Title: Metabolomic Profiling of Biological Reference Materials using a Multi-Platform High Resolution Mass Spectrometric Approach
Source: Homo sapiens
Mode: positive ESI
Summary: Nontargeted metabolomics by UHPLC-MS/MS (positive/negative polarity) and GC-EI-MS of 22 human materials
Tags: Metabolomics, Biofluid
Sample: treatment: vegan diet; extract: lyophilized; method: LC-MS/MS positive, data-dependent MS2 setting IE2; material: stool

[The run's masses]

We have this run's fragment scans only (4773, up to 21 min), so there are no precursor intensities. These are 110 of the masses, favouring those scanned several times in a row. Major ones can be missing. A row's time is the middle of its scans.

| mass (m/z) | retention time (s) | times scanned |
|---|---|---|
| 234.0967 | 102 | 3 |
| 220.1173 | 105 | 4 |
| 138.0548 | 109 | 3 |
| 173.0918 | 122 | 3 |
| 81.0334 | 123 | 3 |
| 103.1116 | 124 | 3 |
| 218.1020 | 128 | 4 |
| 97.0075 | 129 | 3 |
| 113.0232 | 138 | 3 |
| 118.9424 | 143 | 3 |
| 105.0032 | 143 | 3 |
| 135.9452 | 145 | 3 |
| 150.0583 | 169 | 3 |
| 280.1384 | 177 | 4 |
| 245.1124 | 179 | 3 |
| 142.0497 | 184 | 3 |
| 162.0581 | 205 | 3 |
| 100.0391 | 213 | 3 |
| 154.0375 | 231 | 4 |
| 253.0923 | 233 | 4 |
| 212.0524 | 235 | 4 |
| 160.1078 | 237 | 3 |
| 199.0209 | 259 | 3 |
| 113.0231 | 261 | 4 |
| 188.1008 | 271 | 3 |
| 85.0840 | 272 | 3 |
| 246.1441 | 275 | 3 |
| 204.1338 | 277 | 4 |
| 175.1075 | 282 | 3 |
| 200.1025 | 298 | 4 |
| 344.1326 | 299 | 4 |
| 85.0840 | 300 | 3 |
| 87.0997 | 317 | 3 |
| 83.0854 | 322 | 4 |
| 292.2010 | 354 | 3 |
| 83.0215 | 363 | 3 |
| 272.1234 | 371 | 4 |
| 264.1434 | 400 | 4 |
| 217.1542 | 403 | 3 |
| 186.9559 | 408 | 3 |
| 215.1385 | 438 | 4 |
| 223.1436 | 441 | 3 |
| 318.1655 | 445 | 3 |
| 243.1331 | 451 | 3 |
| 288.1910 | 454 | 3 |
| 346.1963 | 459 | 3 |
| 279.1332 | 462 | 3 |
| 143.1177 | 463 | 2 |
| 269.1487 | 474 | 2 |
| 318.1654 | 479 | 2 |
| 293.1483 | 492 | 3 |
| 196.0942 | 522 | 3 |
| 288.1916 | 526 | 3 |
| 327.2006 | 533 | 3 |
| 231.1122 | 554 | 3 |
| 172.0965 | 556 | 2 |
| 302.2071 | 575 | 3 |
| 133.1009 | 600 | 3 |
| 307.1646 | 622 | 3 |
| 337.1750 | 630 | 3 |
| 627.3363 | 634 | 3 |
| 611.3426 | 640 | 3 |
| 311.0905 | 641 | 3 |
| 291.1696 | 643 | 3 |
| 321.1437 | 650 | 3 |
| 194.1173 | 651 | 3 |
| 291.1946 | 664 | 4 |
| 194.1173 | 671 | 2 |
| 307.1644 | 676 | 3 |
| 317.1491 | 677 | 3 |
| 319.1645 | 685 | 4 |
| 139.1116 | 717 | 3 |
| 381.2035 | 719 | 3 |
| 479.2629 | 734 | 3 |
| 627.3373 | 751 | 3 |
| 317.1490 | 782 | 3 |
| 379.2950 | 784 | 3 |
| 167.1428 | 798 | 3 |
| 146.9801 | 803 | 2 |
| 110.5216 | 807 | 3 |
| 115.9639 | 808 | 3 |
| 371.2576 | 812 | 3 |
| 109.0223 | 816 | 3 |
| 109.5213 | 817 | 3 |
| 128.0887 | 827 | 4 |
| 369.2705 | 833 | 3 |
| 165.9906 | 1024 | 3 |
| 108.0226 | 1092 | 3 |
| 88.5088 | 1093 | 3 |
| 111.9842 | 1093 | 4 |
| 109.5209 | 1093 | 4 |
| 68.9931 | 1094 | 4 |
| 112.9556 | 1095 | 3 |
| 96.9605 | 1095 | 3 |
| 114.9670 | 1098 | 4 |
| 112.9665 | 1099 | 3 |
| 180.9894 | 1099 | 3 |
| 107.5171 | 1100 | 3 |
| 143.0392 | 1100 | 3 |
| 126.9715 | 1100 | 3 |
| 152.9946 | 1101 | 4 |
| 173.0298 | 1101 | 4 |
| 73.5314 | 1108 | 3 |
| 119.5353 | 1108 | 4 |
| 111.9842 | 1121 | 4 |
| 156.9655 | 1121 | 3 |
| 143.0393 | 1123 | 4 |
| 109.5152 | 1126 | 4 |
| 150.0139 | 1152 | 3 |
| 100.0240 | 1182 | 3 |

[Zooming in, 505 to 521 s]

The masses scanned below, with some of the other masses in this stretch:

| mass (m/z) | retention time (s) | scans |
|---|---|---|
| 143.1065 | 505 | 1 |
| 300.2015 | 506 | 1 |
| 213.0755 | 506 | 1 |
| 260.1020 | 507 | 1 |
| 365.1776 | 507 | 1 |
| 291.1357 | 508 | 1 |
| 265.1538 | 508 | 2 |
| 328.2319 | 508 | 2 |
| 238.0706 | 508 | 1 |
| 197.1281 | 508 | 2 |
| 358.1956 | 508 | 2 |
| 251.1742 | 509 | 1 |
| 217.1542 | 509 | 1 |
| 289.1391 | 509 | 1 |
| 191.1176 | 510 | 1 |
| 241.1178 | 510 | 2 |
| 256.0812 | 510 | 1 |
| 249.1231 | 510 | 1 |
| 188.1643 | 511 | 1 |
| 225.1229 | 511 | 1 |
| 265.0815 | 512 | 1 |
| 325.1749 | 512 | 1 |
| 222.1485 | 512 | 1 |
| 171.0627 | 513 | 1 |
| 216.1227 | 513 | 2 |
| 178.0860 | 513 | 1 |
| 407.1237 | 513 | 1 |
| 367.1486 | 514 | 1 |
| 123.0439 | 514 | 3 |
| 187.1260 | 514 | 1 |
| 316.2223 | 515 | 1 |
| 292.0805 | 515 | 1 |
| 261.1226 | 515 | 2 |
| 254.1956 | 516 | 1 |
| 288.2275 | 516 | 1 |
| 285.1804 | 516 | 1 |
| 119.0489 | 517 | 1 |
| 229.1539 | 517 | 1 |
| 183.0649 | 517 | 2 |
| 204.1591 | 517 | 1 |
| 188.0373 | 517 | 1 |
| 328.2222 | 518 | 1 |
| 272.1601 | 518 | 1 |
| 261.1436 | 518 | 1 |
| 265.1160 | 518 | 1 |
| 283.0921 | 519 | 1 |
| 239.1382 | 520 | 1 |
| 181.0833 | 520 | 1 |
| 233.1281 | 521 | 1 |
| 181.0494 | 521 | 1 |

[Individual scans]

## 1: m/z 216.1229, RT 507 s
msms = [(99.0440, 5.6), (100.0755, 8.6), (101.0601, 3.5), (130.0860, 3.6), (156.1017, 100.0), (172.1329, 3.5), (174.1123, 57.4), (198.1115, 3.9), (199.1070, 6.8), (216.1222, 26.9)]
Composition C10H18NO4+; not identified further. (p = 0.99).
Peak assignments: 99.0440 C5H7O2+ | 100.0755 C5H10NO+ | 156.1017 C8H14NO2+ loss of C2H4O2 | 174.1123 C8H16NO3+ loss of C2H2O | 216.1222 precursor

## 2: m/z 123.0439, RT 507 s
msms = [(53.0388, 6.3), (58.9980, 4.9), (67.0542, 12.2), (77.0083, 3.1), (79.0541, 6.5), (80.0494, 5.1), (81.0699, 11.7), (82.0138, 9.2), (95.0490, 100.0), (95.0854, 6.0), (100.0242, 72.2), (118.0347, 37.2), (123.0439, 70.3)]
Likely formula C7H6O2 ([M+H]+, ion C7H7O2+).

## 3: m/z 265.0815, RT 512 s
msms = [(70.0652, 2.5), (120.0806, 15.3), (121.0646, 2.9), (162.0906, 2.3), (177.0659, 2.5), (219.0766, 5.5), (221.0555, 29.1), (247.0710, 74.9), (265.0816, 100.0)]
Likely formula C12H12N2O5 ([M+H]+, ion C12H13N2O5+). (p = 0.71).
Peak assignments: 120.0806 C8H10N+ | 219.0766 C11H11N2O3+ loss of CH2O2 | 221.0555 C10H9N2O4+ loss of C2H4O | 247.0710 C12H11N2O4+ loss of H2O | 265.0816 precursor

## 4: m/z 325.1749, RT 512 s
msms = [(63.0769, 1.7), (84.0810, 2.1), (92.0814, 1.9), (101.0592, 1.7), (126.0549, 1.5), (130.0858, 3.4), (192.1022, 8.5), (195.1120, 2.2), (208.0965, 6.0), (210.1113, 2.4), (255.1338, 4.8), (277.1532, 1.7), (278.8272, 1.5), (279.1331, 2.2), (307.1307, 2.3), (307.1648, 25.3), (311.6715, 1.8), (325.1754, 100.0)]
Tentative composition C16H25N2O5+. (p = 0.79).
Peak assignments: 84.0810 C5H10N+ | 101.0592 C5H9O2+ | 126.0549 C6H8NO2+ | 130.0858 C6H12NO2+ | 192.1022 C11H14NO2+ | 195.1120 C10H15N2O2+ | 208.0965 C11H14NO3+ | 210.1113 C11H16NO3+ | 255.1338 C12H19N2O4+ loss of C4H6O | 279.1331 C14H19N2O4+ loss of C2H6O | 307.1648 C16H23N2O4+ loss of H2O | 325.1754 precursor

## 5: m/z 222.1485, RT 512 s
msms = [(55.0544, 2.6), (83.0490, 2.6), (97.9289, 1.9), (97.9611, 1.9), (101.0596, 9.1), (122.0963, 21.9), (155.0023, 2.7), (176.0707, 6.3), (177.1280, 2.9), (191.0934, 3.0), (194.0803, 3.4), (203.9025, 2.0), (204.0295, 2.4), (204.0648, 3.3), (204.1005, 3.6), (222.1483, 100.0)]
Composition C13H20NO2+; not identified further. (p = 0.99).
Peak assignments: 55.0544 C4H7+ | 83.0490 C5H7O+ | 101.0596 C5H9O2+ | 122.0963 C8H12N+ | 177.1280 C12H17O+ loss of CH3NO | 222.1483 precursor

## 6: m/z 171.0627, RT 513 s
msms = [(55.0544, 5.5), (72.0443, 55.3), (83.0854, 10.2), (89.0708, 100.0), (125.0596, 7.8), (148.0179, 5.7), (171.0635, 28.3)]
Tentative composition C6H12NaO4+.

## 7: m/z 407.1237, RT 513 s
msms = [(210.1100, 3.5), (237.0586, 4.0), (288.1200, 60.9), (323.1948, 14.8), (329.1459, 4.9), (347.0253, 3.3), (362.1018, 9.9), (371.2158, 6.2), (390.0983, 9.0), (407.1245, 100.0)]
Tentative composition C17H24N2NaO6S+. Another ion of the same compound would help confirm this. (p = 0.69).
Peak assignments: 210.1100 C9H17NNaO3+ | 237.0586 C12H13O3S+ | 288.1200 C14H19NNaO4+ | 329.1459 C16H22N2NaO4+ loss of CH2O2S | 362.1018 C16H21NNaO5S+ loss of CH3NO | 390.0983 C17H21NNaO6S+ loss of NH3 | 407.1245 precursor

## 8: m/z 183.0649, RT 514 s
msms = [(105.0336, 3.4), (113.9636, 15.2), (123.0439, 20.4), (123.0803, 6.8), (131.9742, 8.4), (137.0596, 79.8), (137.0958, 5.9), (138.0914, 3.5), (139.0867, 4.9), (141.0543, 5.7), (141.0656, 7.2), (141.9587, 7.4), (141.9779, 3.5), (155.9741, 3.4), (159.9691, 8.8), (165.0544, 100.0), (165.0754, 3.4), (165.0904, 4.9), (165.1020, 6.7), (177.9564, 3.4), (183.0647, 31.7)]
[M+H]+ of C9H10O4; best candidate, uncertain: 3,5-Dihydroxyphenylpropionoic acid, O=C(O)CCc1cc(O)cc(O)c1. (p = 0.60).
Peak assignments: 123.0439 C7H7O2+ loss of C2H4O2 | 137.0596 C8H9O2+ loss of CH2O2 | 141.0543 C7H9O3+ loss of C2H2O | 165.0544 C9H9O3+ loss of H2O | 183.0647 precursor
Candidates for C9H10O4 [M+H]+, with the chance of each: 3,5-Dihydroxyphenylpropionoic acid, O=C(O)CCc1cc(O)cc(O)c1 0.60 | none of these 0.40

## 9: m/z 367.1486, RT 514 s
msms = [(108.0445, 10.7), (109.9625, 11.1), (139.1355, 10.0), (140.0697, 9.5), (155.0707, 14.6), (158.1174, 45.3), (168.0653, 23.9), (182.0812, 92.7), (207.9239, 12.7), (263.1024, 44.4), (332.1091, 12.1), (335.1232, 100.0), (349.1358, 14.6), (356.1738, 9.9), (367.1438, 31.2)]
Tentative composition C17H23N2O7+. This scan alone may not settle the call. (p = 0.64).
Peak assignments: 108.0445 C6H6NO+ | 140.0697 C7H10NO2+ | 155.0707 C8H11O3+ | 158.1174 C8H16NO2+ | 168.0653 C8H10NO3+ | 182.0812 C9H12NO3+ | 263.1024 C13H15N2O4+ | 335.1232 C16H19N2O6+ loss of CH4O
Candidates for C17H22N2O7 [M+H]+, with the chance of each: Tryptophan 2-C-mannoside, NC(Cc1c(C2OC(CO)C(O)C(O)C2O)[nH]c2ccccc12)C(=O)O 0.22 | O=C(O)C1Cc2c([nH]c3ccccc23)C(C(O)C(O)C(O)C(O)CO)N1 0.05 | none of these 0.73

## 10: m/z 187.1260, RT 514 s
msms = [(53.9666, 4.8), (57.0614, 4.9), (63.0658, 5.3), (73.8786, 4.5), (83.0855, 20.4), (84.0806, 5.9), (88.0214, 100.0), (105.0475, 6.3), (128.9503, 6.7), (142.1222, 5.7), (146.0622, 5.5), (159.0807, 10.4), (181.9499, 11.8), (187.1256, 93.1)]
Tentative composition C9H19N2S+. (p = 0.61).
Peak assignments: 83.0855 C6H11+ | 84.0806 C5H10N+ | 88.0214 C3H6NS+ loss of C6H13N | 105.0475 C3H9N2S+ loss of C6H10 | 187.1256 precursor
Candidates for C9H18N2S [M+H]+, with the chance of each: CSCC(N)=NC1CCCCC1 (in silico) 0.12 | none of these 0.88

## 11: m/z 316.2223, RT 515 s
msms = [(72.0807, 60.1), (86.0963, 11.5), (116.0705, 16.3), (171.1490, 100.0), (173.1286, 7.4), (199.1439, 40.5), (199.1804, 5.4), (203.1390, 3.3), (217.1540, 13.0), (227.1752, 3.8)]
Likely CC(C)C(N)C(=O)NC(C(=O)NC(C(=O)O)C(C)C)C(C)C or a close isomer (C15H29N3O4, [M+H]+). (p = 0.70). Class: Polypeptides.
Peak assignments: 72.0807 C4H10N+ | 86.0963 C5H12N+ | 116.0705 C5H10NO2+ | 171.1490 C9H19N2O+ | 173.1286 C8H17N2O2+ | 199.1439 C10H19N2O2+ | 199.1804 C11H23N2O+ | 217.1540 C10H21N2O3+ loss of C5H9NO

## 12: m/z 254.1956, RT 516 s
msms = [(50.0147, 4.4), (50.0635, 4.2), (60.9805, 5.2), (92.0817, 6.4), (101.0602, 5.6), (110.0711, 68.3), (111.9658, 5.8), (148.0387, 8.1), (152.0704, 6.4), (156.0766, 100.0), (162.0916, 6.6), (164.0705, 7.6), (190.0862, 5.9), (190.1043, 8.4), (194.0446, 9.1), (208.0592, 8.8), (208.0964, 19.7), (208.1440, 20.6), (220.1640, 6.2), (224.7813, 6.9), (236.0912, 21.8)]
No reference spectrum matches. No confident formula. Fragments with one fitting formula: 110.0711 C5H8N3+.

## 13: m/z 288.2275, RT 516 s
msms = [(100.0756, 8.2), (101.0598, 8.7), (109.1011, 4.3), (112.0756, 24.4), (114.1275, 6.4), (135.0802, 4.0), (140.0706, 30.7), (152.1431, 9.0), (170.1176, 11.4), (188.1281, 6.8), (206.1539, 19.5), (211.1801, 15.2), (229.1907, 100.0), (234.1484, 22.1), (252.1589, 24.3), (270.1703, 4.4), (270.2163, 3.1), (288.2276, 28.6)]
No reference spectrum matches. Ranked ion formulas (unconfirmed): C14H30N3O3+, score 0.88. If right, neutral C14H29N3O3, [M+H]+. Under C14H30N3O3+: fragment formulas: 229.1907 C12H25N2O2+, 211.1801 C12H23N2O+, 206.1539 C13H20NO+, 188.1281 C9H18NO3+, 170.1176 C9H16NO2+, 152.1431 C10H18N+, 140.0706 C7H10NO2+, 114.1275 C7H16N+, 112.0756 C6H10NO+, 109.1011 C8H13+, 101.0598 C5H9O2+, 100.0756 C5H10NO+.

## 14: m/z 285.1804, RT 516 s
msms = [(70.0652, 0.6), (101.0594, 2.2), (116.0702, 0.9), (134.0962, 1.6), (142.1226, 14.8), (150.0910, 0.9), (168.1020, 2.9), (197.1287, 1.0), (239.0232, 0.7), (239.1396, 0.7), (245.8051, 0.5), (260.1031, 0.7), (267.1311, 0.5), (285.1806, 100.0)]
Likely formula C14H24N2O4 ([M+H]+, ion C14H25N2O4+). (p = 0.70).
Peak assignments: 101.0594 C5H9O2+ | 116.0702 C5H10NO2+ | 134.0962 C9H12N+ | 142.1226 C8H16NO+ | 150.0910 C9H12NO+ | 168.1020 C9H14NO2+ | 197.1287 C10H17N2O2+ loss of C4H8O2 | 239.1396 C12H19N2O3+ loss of C2H6O | 285.1806 precursor

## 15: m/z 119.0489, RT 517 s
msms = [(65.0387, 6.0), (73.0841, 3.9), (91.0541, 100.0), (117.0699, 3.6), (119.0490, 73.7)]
Composition C8H7O+; not identified further. (p = 0.99).
Peak assignments: 65.0387 C5H5+ loss of C3H2O | 91.0541 C7H7+ loss of CO | 119.0490 precursor

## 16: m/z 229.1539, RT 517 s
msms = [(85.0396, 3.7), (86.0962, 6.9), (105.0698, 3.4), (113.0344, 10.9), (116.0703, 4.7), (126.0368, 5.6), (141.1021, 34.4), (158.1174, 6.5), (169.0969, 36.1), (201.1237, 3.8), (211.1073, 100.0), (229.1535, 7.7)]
Likely formula C11H20N2O3 ([M+H]+, ion C11H21N2O3+). Some main peaks are unassigned, so the spectrum may be mixed.

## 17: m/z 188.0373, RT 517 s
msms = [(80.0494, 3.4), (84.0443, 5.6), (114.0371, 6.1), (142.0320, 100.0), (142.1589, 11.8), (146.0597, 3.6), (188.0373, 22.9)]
[M+H]+ of C7H9NO3S; best candidate, uncertain: O=C(O)C1CSC2CCC(=O)N21. (p = 0.55).
Peak assignments: 84.0443 C4H6NO+ | 114.0371 C5H8NS+ loss of C2H2O3 | 142.0320 C6H8NOS+ loss of CH2O2 | 188.0373 precursor
Candidates for C7H9NO3S [M+H]+, with the chance of each: O=C(O)C1CSC2CCC(=O)N21 0.55 | none of these 0.45

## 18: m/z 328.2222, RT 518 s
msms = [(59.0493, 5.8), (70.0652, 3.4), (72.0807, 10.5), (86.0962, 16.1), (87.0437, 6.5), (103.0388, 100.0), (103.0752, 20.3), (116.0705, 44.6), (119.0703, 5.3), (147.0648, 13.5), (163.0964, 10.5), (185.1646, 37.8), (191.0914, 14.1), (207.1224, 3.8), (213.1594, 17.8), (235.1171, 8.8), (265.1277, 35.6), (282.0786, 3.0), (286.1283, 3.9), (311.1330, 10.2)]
Tentatively Ile-Val-Pro, CCC(C)C(N)C(=O)NC(C(=O)N1CCCC1C(=O)O)C(C)C or a related isomer (C16H29N3O4, [M+H]+). (p = 0.51).
Peak assignments: 59.0493 C3H7O+ | 72.0807 C4H10N+ | 86.0962 C5H12N+ | 87.0437 C4H7O2+ | 103.0388 C4H7O3+ | 103.0752 C5H11O2+ | 116.0705 C5H10NO2+ | 119.0703 C5H11O3+ | 147.0648 C6H11O4+ | 163.0964 C7H15O4+ | 185.1646 C10H21N2O+ | 213.1594 C11H21N2O2+

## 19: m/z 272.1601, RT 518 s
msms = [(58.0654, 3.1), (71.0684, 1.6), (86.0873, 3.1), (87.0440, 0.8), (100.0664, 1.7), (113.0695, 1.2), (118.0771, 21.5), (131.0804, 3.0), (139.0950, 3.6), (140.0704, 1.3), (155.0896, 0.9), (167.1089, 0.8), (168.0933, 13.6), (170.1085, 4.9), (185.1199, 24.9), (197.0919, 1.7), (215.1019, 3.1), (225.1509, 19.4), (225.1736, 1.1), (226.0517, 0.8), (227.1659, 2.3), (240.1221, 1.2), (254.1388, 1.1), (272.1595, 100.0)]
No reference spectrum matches. No confident formula. Fragments with one fitting formula: 140.0704 C7H10NO2+, 58.0654 C3H8N+.

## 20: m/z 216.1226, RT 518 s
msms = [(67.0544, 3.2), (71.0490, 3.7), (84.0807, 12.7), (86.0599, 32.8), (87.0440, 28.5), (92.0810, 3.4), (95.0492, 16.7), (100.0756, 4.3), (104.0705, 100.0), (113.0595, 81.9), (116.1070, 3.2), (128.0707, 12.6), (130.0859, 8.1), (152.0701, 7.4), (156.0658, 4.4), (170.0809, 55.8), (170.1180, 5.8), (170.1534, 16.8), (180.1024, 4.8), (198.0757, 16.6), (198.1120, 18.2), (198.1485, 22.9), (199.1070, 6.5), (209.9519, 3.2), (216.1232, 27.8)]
Composition C10H18NO4+; not identified further. (p = 1.00).
Peak assignments: 84.0807 C5H10N+ | 86.0599 C4H8NO+ | 87.0440 C4H7O2+ | 95.0492 C6H7O+ | 100.0756 C5H10NO+ | 104.0705 C4H10NO2+ | 113.0595 C6H9O2+ | 128.0707 C6H10NO2+ loss of C4H8O2 | 130.0859 C6H12NO2+ loss of C4H6O2 | 152.0701 C8H10NO2+ | 156.0658 C7H10NO3+ loss of C3H8O | 170.0809 C8H12NO3+ loss of C2H6O | 170.1180 C9H16NO2+ loss of CH2O2 | 180.1024 C10H14NO2+ loss of 2 H2O | 198.1120 C10H16NO3+ loss of H2O | 216.1232 precursor
Candidates, with the chance of each: Fuscoatramide, CC(=CC(=O)NCCCC(=O)O)CCO as [M+H]+ 0.08 | Hopantenic acid, CC(C)(CO)C(O)C(=O)NCCCC(=O)O as [M+H-H2O]+ 0.06 | none of these 0.86

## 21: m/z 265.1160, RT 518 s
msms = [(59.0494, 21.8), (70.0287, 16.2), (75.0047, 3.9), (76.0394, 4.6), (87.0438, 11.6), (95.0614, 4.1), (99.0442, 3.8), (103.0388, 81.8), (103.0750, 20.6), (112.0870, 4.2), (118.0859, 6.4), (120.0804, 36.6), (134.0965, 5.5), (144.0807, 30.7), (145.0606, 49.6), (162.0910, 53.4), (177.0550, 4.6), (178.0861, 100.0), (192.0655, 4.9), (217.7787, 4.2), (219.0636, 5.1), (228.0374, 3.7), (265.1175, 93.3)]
Tentative composition C13H17N2O4+. (p = 0.69).
Peak assignments: 59.0494 C3H7O+ | 70.0287 C3H4NO+ | 76.0394 C2H6NO2+ | 87.0438 C4H7O2+ | 103.0388 C4H7O3+ | 103.0750 C5H11O2+ | 118.0859 C5H12NO2+ | 120.0804 C8H10N+ | 134.0965 C9H12N+ | 144.0807 C10H10N+ | 145.0606 C5H9N2O3+ | 162.0910 C10H12NO+ | 177.0550 C10H9O3+ loss of C3H8N2O | 178.0861 C10H12NO2+ loss of C3H5NO2 | 192.0655 C10H10NO3+ loss of C3H7NO | 265.1175 precursor

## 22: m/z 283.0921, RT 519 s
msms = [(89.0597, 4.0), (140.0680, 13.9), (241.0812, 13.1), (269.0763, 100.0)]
Tentative composition C12H15N2O6+. (p = 0.57).
Peak assignments: 241.0812 C10H13N2O5+ loss of C2H2O | 269.0763 C11H13N2O6+ loss of CH2

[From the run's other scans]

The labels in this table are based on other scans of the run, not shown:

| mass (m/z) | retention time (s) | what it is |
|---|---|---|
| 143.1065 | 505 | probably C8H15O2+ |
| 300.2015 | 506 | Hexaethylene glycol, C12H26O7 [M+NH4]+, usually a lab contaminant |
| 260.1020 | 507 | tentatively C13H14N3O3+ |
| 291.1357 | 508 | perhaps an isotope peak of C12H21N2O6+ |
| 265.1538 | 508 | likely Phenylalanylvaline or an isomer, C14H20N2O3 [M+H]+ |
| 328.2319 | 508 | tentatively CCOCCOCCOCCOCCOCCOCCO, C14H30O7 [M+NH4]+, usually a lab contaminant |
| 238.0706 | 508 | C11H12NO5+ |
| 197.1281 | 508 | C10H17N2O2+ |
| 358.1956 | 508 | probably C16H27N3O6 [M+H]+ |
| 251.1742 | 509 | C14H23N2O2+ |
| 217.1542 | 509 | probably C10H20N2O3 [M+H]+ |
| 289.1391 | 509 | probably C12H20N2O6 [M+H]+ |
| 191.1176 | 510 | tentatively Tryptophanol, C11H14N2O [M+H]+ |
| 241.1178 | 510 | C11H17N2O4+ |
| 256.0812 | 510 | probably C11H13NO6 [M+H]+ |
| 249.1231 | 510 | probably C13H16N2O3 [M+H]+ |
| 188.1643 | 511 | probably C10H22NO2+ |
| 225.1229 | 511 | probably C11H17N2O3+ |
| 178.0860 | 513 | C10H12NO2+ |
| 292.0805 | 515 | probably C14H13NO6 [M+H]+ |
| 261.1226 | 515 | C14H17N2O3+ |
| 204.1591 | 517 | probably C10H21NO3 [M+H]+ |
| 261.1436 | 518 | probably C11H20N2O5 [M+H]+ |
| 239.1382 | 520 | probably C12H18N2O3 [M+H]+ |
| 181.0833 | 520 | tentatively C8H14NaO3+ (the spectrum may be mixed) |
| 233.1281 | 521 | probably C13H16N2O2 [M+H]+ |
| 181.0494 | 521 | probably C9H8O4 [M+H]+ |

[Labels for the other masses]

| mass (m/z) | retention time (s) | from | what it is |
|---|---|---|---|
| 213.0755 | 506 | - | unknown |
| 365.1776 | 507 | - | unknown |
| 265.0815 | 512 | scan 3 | probably C12H12N2O5 [M+H]+ |
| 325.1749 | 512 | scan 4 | tentatively C16H25N2O5+ |
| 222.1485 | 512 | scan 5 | C13H20NO2+ |
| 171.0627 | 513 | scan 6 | tentatively C6H12NaO4+ |
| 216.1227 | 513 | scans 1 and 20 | C10H18NO4+ |
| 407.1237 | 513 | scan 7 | tentatively C17H24N2NaO6S+ |
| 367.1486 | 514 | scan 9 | tentatively C17H23N2O7+ |
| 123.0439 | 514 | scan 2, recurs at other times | probably C7H6O2 [M+H]+ (perhaps background, or a peak's tail) |
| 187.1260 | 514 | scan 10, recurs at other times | tentatively C9H19N2S+ (perhaps background, or a peak's tail) |
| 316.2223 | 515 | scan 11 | likely CC(C)C(N)C(=O)NC(C(=O)NC(C(=O)O)C(C)C)C(C)C or an isomer, C15H29N3O4 [M+H]+ |
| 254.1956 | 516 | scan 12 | unknown |
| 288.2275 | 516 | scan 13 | unknown |
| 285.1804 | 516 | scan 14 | probably C14H24N2O4 [M+H]+ |
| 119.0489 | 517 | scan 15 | C8H7O+ |
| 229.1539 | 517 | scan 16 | probably C11H20N2O3 [M+H]+ (the spectrum may be mixed) |
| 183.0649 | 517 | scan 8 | tentatively 3,5-Dihydroxyphenylpropionoic acid, C9H10O4 [M+H]+ |
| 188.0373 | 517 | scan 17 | tentatively O=C(O)C1CSC2CCC(=O)N21, C7H9NO3S [M+H]+ |
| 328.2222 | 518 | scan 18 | tentatively Ile-Val-Pro or an isomer, C16H29N3O4 [M+H]+ |
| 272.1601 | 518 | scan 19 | unknown |
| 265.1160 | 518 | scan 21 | tentatively C13H17N2O4+ |
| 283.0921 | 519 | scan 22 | tentatively C12H15N2O6+ |